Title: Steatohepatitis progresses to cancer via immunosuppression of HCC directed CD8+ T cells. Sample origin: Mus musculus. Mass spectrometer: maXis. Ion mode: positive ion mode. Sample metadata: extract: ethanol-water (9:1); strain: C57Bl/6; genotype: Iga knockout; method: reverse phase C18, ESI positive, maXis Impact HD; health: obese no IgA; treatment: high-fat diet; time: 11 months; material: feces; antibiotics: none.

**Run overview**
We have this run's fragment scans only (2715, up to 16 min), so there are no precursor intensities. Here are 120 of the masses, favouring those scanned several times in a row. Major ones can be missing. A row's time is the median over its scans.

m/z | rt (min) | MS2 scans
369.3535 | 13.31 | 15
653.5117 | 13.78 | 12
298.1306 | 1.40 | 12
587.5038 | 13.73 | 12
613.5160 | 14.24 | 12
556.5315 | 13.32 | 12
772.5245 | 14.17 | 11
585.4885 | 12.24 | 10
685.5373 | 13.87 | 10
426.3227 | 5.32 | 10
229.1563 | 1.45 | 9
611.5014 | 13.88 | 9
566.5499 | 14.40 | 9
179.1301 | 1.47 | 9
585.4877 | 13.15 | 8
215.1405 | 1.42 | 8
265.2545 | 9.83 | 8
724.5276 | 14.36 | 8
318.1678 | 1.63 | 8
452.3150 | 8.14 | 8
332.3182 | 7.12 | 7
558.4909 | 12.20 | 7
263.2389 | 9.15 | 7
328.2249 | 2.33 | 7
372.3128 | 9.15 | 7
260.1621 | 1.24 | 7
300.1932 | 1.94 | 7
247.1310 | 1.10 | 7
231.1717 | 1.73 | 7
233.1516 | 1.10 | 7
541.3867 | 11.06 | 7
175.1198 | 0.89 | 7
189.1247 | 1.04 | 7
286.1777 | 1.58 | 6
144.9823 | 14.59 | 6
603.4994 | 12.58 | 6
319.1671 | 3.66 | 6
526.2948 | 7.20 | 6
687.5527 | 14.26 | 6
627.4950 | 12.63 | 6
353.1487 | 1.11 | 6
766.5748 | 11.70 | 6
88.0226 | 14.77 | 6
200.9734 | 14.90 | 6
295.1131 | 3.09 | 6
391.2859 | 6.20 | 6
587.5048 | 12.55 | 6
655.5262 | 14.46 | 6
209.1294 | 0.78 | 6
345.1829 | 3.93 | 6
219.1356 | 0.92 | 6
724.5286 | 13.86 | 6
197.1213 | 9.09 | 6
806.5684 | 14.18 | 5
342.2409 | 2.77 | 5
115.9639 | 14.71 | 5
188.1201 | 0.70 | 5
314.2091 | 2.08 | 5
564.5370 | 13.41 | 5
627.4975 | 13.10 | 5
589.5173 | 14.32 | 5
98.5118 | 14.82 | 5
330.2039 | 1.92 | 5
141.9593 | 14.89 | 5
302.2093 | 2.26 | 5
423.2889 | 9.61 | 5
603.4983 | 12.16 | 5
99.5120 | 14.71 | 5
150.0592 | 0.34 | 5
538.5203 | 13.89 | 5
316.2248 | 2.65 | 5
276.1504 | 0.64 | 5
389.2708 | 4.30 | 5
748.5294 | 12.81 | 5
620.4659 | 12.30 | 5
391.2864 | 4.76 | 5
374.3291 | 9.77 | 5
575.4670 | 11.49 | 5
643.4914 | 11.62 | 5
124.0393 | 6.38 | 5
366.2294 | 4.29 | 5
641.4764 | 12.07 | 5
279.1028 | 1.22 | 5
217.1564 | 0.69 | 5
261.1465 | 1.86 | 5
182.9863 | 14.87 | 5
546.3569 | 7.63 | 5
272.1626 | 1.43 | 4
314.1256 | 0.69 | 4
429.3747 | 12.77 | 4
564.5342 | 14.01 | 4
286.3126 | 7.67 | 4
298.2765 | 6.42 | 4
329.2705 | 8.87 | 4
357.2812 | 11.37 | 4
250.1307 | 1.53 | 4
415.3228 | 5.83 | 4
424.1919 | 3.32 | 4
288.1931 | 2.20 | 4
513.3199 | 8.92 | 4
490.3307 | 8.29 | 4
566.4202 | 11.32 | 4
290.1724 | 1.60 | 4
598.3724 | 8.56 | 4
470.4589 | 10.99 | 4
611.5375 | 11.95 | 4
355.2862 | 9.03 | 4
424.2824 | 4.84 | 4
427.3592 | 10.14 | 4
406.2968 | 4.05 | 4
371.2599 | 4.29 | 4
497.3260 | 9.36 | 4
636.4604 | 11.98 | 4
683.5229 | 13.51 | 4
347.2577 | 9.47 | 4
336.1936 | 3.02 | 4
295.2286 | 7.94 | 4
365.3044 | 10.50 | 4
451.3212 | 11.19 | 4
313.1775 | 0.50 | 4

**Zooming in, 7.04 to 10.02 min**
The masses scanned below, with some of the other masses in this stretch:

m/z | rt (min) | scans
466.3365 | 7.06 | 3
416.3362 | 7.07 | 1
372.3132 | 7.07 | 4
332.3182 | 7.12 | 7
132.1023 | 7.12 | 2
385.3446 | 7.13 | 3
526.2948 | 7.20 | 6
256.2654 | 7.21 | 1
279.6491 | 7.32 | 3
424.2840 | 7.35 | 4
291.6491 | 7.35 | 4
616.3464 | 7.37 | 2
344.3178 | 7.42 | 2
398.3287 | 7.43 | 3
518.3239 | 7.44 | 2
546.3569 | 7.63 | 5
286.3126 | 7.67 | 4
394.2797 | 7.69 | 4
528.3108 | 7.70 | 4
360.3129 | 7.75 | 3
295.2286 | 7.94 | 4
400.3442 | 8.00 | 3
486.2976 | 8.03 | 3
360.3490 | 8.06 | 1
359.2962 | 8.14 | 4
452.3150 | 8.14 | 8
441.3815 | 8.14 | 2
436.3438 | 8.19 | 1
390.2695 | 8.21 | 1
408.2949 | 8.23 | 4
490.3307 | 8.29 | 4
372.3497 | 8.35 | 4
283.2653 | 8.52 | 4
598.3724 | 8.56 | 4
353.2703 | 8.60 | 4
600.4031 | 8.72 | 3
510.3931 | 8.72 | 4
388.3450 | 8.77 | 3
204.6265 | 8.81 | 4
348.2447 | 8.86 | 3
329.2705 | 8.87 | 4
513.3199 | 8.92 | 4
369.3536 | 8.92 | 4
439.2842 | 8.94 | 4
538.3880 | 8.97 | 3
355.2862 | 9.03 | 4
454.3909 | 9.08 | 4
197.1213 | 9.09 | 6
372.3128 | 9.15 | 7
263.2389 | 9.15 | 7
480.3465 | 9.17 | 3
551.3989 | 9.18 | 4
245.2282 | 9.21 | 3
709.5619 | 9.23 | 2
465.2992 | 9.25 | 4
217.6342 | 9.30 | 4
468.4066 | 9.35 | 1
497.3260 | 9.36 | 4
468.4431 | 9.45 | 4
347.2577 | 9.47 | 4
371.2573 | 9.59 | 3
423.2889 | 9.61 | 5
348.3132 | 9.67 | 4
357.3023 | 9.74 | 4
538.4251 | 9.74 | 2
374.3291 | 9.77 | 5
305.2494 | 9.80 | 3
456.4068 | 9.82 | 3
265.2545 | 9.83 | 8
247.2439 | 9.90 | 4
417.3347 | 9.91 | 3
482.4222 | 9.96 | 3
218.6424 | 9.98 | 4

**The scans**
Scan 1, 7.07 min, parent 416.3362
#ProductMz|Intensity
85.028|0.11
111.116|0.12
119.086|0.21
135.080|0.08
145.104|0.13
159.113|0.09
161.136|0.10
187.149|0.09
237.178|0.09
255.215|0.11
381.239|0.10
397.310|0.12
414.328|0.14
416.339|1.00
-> Level 3: CAR 16:0;O | C23H45NO5 | [M+H]+. Only the carbons, unsaturation and extra oxygens of the chain are known.
Peak assignments: 85.028 C4H5O2+ | 111.116 C8H15+ | 119.086 C9H11+ | 135.080 C9H11O+ | 187.149 C14H19+ | 416.339 C23H46NO5+ (precursor)

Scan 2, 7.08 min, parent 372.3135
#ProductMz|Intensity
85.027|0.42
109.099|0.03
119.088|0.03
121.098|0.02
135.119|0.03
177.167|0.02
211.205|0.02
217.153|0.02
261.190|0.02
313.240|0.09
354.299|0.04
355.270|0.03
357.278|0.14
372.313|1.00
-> Ion formula C21H42NO4+; adduct and structure open. Likely class: Fatty Acyls.
Peak assignments: 85.027 C4H5O2+ | 211.205 C14H27O+ | 313.240 C18H33O4+ | 354.299 C21H40NO3+ | 372.313 C21H42NO4+ (precursor)

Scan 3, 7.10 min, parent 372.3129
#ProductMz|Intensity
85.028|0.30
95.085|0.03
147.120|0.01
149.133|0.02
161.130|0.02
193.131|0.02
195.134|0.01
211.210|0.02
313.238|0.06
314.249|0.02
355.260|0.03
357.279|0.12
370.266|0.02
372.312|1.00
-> Ion formula C21H42NO4+; adduct and structure open.
Peak assignments: 85.028 C4H5O2+ | 95.085 C7H11+ | 149.133 C11H17+ | 313.238 C18H33O4+ | 372.312 C21H42NO4+ (precursor)

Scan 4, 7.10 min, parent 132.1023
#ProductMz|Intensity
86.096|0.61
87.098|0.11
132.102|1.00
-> Ion C6H14NO2+, likely [M+H]+ of C6H13NO2; structure open.
Possible structures for C6H13NO2 [M+H]+ (probability): Leucine, CC(C)CC(N)C(=O)O: 0.28 | Isoleucine, CCC(C)C(N)C(=O)O: 0.08 | something else: 0.64
Peak assignments: 86.096 C5H12N+ | 132.102 C6H14NO2+ (precursor)

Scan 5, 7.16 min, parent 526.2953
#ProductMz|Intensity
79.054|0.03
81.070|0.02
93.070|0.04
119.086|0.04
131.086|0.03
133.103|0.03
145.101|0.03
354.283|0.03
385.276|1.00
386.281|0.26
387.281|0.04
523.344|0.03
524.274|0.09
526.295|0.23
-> Lipid: LPE 22:6 (C27H44NO7P, [M+H]+). Double-bond position and branching are not determined.
Peak assignments: 385.276 C25H37O3+ | 526.295 C27H45NO7P+ (precursor)

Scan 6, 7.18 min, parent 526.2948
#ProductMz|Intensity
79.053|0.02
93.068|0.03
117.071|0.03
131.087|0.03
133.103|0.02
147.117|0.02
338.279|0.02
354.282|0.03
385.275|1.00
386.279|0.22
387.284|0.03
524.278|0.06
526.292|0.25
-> LPE 22:6, C27H44NO7P, [M+H]+; lysophosphatidylethanolamine by its class-specific fragments.
Peak assignments: 385.275 C25H37O3+ | 526.292 C27H45NO7P+ (precursor)

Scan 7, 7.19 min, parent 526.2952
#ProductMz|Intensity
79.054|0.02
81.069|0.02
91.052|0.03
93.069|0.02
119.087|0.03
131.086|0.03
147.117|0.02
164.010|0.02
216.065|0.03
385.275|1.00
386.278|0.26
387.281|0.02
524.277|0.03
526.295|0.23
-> Lipid: LPE 22:6 (C27H44NO7P, [M+H]+).
Peak assignments: 385.275 C25H37O3+ | 526.295 C27H45NO7P+ (precursor)

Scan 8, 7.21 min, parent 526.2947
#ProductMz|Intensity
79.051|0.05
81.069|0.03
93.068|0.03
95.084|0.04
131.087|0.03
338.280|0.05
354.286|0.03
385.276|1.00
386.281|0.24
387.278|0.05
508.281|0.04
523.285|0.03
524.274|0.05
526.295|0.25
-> [M+H]+ of LPE 22:6, C27H44NO7P (rule-based lipid annotation). The chain is known only by its carbons and double bonds.
Peak assignments: 385.276 C25H37O3+ | 526.295 C27H45NO7P+ (precursor)

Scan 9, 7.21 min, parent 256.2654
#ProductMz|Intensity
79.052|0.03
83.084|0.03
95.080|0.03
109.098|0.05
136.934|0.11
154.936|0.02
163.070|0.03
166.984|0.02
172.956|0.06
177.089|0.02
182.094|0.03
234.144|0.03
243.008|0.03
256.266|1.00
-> Tentative composition C16H34NO+. A better scan would help confirm this.

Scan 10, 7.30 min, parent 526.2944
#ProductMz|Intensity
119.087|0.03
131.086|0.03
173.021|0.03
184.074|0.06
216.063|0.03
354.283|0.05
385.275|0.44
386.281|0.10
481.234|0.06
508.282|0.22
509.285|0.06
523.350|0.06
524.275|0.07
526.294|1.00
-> Ion formula C27H45NO7P+; adduct and structure open.
Peak assignments: 119.087 C9H11+ | 131.086 C10H11+ | 173.021 C3H10O6P+ | 216.063 C5H15NO6P+ | 385.275 C25H37O3+ | 481.234 C25H38O7P+ | 508.282 C27H43NO6P+ | 526.294 C27H45NO7P+ (precursor)

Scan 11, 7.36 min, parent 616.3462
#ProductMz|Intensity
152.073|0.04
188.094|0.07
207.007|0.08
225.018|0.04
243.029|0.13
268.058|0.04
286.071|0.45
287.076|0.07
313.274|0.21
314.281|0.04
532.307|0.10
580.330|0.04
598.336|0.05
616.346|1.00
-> Ion C27H55NO12P+, likely [M+H]+ of C27H54NO12P; structure open.
Possible structures for C27H54NO12P [M+H]+ (probability): CCCCCCCCCCCCCCCC(=O)OCC(O)COP(=O)(O)OCCNCC1(O)OCC(O)C(O)C1O: 0.06 | CCCCCCCCCCCCCCCC(=O)OCC(O)COC1OC(COP(=O)(O)OCCN)C(O)C(O)C1O (in silico): 0.06 | something else: 0.88
Peak assignments: 243.029 C13H7O5+ | 268.058 C8H15NO7P+ | 313.274 C19H37O3+ | 598.336 C27H53NO11P+ | 616.346 C27H55NO12P+ (precursor)

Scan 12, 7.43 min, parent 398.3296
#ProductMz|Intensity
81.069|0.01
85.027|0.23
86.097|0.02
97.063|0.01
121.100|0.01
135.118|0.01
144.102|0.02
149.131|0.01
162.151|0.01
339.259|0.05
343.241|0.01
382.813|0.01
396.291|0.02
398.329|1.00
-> Ion formula C23H44NO4+; adduct and structure open. Likely class: Fatty Acyls.
Peak assignments: 81.069 C6H9+ | 85.027 C4H5O2+ | 86.097 C5H12N+ | 121.100 C9H13+ | 135.118 C10H15+ | 144.102 C7H14NO2+ | 149.131 C11H17+ | 398.329 C23H44NO4+ (precursor)

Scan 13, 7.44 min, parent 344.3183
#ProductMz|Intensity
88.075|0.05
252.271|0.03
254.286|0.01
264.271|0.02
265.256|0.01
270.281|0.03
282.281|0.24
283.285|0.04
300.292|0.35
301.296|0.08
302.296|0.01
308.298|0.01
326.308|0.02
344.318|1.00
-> Ion C20H42NO3+, likely [M+H]+ of C20H41NO3; structure open.
Possible structures for C20H41NO3 [M+H]+ (probability): 4-(hydroxymethyl)-2-methyl-6-tetradecyl-1,3-oxazinan-5-ol, CCCCCCCCCCCCCCC1OC(C)NC(CO)C1O: 0.10 | something else: 0.90
Peak assignments: 88.075 C4H10NO+ | 252.271 C17H34N+ | 264.271 C18H34N+ | 270.281 C17H36NO+ | 282.281 C18H36NO+ | 300.292 C18H38NO2+ | 326.308 C20H40NO2+ | 344.318 C20H42NO3+ (precursor)

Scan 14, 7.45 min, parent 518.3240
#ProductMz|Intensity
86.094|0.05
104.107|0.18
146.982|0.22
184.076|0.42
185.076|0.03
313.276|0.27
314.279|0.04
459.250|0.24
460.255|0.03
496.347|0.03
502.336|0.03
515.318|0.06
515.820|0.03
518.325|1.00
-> Ion formula C24H50NNaO7P+; adduct and structure open. Likely class: Glycerophospholipids.
Peak assignments: 104.107 C5H14NO+ | 146.982 C2H5NaO4P+ | 184.076 C12H10NO+ | 459.250 C21H41NaO7P+ | 518.325 C24H50NNaO7P+ (precursor)

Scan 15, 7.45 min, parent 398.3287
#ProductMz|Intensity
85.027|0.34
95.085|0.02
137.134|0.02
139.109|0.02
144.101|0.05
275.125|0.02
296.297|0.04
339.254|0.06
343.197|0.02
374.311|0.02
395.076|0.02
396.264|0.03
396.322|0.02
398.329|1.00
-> Lipid: CAR 16:1 (C23H43NO4, [M+H]+).
Peak assignments: 85.027 C4H5O2+ | 95.085 C7H11+ | 137.134 C10H17+ | 144.101 C7H14NO2+ | 296.297 C19H38NO+ | 339.254 C20H35O4+ | 398.329 C23H44NO4+ (precursor)

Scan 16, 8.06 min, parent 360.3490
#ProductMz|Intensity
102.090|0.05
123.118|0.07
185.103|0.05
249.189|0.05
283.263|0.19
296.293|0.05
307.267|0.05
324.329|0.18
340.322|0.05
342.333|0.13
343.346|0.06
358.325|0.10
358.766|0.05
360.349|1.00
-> Tentative composition C21H46NO3+.

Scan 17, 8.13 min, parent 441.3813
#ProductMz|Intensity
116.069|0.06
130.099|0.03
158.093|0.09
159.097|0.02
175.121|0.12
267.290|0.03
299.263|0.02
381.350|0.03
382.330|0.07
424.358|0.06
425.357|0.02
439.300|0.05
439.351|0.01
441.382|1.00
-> C24H48N4O3, [M+H]+: CCCCCCCCCCCCCCCCCC(=O)NC(CCCN=C(N)N)C(=O)O or an isomer (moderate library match). The spectrum does not place double bonds or branches.
Peak assignments: 158.093 C6H12N3O2+ | 381.350 C23H45N2O2+ | 382.330 C23H44NO3+ | 441.382 C24H49N4O3+ (precursor)

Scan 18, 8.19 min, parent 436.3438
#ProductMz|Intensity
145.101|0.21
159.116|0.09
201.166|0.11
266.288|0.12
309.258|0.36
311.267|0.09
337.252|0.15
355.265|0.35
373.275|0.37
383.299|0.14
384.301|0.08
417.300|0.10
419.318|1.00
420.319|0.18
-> Ion C26H46NO4+, likely [M+NH4]+ of C26H42O4; structure open. Likely class: Steroids and steroid derivatives.
Possible structures for C26H42O4 [M+NH4]+ (probability): CCOC(=O)CCC(C)C1CCC2C3CCC4CC(O)CCC4(C)C3CC(=O)C12C (in silico): 0.10 | something else: 0.90
Peak assignments: 145.101 C11H13+ | 159.116 C12H15+ | 201.166 C15H21+ | 309.258 C23H33+ | 337.252 C24H33O+ | 355.265 C24H35O2+ | 373.275 C24H37O3+ | 419.318 C26H43O4+

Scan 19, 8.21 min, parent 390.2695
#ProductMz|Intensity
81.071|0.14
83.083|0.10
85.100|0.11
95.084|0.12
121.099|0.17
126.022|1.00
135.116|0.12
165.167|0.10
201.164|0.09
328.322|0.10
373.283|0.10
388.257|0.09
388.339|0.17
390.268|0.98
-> Probably FA 18:1 amide of taurine, C20H39NO4S, as [M+H]+.
Peak assignments: 81.071 C6H9+ | 85.100 C6H13+ | 95.084 C7H11+ | 126.022 C2H8NO3S+ | 135.116 C10H15+ | 201.164 C15H21+ | 390.268 C20H40NO4S+ (precursor)

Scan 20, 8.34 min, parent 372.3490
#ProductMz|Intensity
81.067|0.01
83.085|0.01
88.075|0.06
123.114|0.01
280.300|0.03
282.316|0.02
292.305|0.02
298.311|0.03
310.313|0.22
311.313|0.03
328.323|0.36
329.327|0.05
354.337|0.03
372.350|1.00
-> Ion formula C22H46NO3+; adduct and structure open.
Peak assignments: 88.075 C4H10NO+ | 280.300 C19H38N+ | 282.316 C19H40N+ | 298.311 C19H40NO+ | 310.313 C20H40NO+ | 328.323 C20H42NO2+ | 354.337 C22H44NO2+ | 372.350 C22H46NO3+ (precursor)

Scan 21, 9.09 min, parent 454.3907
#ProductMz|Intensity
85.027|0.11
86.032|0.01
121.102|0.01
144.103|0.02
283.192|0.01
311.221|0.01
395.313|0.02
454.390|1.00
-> CAR 20:1, C27H51NO4, [M+H]+; acylcarnitine by its class-specific fragments.
Peak assignments: 85.027 C4H5O2+ | 121.102 C9H13+ | 144.103 C7H14NO2+ | 283.192 C16H27O4+ | 311.221 C18H31O4+ | 395.313 C24H43O4+ | 454.390 C27H52NO4+ (precursor)

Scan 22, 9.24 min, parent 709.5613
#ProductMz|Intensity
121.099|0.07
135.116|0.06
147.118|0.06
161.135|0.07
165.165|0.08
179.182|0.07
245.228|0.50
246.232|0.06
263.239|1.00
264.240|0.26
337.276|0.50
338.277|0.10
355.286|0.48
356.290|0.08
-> Ion formula C42H77O8+; adduct and structure open.
Peak assignments: 135.116 C10H15+ | 147.118 C11H15+ | 165.165 C12H21+ | 245.228 C18H29+ | 263.239 C18H31O+ | 337.276 C21H37O3+ | 355.286 C21H39O4+

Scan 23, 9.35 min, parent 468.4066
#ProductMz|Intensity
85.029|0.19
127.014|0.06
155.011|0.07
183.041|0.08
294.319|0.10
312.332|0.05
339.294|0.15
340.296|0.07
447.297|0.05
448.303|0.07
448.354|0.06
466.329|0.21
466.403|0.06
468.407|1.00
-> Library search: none. No formula scored well. Small ions: 85.029 C4H5O2+.

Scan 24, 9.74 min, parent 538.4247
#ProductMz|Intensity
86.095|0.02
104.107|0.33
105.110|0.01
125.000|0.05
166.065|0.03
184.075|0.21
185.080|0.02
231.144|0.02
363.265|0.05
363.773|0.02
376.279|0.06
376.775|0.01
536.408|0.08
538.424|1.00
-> Ion C28H61NO6P+, likely [M+H]+ of C28H60NO6P; structure open.
Peak assignments: 104.107 C5H14NO+ | 125.000 C2H6O4P+ | 363.265 C19H40O4P+ | 538.424 C28H61NO6P+ (precursor)

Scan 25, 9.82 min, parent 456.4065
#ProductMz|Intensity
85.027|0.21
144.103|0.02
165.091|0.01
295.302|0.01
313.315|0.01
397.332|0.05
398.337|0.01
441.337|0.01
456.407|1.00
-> Lipid: CAR 20:0 (C27H53NO4, [M+H]+).
Peak assignments: 85.027 C4H5O2+ | 144.103 C7H14NO2+ | 295.302 C20H39O+ | 397.332 C24H45O4+ | 456.407 C27H54NO4+ (precursor)

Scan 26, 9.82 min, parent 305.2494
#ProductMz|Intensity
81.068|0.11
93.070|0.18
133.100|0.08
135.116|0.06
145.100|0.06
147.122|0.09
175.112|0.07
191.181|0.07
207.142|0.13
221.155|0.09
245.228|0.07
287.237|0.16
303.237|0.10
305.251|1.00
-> Ion formula C20H33O2+; adduct and structure open.
Peak assignments: 81.068 C6H9+ | 93.070 C7H9+ | 133.100 C10H13+ | 135.116 C10H15+ | 145.100 C11H13+ | 175.112 C12H15O+ | 191.181 C14H23+ | 221.155 C14H21O2+ | 245.228 C18H29+ | 287.237 C20H31O+ | 305.251 C20H33O2+ (precursor)

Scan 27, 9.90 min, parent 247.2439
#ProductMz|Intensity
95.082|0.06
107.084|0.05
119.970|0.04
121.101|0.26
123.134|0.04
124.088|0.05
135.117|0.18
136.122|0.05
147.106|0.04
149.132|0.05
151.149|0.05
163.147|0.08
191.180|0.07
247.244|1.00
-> Ion formula C18H31+; adduct and structure open. May be an in-source fragment.
Peak assignments: 107.084 C8H11+ | 121.101 C9H13+ | 135.117 C10H15+ | 149.132 C11H17+ | 151.149 C11H19+ | 163.147 C12H19+ | 191.180 C14H23+ | 247.244 C18H31+ (precursor)

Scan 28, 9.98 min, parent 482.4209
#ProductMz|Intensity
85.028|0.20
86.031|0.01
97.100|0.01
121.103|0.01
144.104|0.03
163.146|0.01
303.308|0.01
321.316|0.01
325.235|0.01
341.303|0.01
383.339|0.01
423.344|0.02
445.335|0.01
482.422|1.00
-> CAR 22:1, C29H55NO4, [M+H]+; acylcarnitine by its class-specific fragments. The chain is known only by its carbons and double bonds.
Peak assignments: 85.028 C4H5O2+ | 121.103 C9H13+ | 321.316 C22H41O+ | 325.235 C19H33O4+ | 341.303 C21H41O3+ | 423.344 C26H47O4+ | 482.422 C29H56NO4+ (precursor)

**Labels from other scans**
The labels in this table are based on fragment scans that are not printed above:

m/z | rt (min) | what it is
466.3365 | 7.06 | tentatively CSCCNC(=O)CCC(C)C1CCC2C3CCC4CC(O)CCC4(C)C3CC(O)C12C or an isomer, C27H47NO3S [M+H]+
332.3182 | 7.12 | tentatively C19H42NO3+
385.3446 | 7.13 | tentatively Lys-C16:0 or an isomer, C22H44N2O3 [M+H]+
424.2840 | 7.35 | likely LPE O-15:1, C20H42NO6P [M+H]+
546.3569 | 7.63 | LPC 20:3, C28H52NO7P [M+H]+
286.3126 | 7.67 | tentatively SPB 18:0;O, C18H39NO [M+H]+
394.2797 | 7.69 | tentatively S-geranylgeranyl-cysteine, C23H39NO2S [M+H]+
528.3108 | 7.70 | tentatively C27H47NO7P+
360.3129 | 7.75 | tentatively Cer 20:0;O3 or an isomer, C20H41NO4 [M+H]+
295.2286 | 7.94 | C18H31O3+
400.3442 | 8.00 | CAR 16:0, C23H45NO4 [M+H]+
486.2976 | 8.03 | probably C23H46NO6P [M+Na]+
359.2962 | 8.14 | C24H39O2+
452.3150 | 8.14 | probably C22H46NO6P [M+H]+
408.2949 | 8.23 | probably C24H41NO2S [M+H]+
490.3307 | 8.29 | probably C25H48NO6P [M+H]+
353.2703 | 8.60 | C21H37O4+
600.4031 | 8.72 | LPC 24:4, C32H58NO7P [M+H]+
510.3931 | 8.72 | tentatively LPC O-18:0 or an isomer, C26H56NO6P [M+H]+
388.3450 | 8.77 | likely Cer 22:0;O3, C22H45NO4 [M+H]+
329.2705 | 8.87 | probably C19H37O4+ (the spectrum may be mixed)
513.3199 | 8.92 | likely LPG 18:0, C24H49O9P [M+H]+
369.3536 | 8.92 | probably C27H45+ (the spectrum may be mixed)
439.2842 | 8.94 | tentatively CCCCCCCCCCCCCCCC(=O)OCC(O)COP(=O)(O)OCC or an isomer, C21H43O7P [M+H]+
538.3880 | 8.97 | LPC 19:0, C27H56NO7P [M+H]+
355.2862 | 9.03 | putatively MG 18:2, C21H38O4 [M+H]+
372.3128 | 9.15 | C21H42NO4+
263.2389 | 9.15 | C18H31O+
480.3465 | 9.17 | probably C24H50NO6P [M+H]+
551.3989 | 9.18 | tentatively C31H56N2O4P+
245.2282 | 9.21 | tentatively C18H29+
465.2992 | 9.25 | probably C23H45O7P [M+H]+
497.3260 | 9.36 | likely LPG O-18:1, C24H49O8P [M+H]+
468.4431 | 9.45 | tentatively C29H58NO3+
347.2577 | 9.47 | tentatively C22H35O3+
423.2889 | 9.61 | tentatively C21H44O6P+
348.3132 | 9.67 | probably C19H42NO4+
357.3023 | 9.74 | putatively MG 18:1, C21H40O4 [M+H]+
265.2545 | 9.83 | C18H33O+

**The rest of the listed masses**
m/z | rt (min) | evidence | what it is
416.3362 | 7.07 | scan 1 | CAR 16:0;O, C23H45NO5 [M+H]+
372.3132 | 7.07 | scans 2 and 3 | C21H42NO4+
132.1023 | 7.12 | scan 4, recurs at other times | probably C6H13NO2 [M+H]+ (perhaps background, or a peak's tail)
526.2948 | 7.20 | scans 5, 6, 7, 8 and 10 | LPE 22:6, C27H44NO7P [M+H]+
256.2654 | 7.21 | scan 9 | tentatively C16H34NO+
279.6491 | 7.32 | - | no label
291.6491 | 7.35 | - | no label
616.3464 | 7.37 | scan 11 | probably C27H54NO12P [M+H]+
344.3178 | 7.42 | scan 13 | probably C20H41NO3 [M+H]+
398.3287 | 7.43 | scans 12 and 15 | CAR 16:1, C23H43NO4 [M+H]+
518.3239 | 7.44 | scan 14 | C24H50NNaO7P+
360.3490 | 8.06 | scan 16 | tentatively C21H46NO3+
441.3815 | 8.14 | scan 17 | tentatively CCCCCCCCCCCCCCCCCC(=O)NC(CCCN=C(N)N)C(=O)O or an isomer, C24H48N4O3 [M+H]+
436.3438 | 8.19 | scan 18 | probably C26H42O4 [M+NH4]+
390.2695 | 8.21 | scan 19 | likely FA 18:1 amide of taurine, C20H39NO4S [M+H]+
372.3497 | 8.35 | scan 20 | C22H46NO3+
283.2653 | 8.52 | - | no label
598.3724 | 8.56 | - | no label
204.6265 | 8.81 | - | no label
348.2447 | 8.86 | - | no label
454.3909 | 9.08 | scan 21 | CAR 20:1, C27H51NO4 [M+H]+
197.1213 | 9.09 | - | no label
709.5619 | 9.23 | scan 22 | C42H77O8+
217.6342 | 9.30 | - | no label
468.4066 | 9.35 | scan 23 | no label
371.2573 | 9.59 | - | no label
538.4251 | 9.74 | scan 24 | probably C28H60NO6P [M+H]+
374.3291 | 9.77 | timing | probably [M+NH4]+ of the molecule that gives 357.3023 (putatively MG 18:1)
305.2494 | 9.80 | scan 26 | C20H33O2+
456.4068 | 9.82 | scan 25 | CAR 20:0, C27H53NO4 [M+H]+
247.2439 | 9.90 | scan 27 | C18H31+
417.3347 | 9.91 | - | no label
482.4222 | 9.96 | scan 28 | CAR 22:1, C29H55NO4 [M+H]+
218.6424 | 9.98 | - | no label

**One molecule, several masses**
- At 9.74 min, 2 masses probably come from one molecule, putatively MG 18:1 (C21H40O4): 357.3023 [M+H]+ and 374.3291 [M+NH4]+.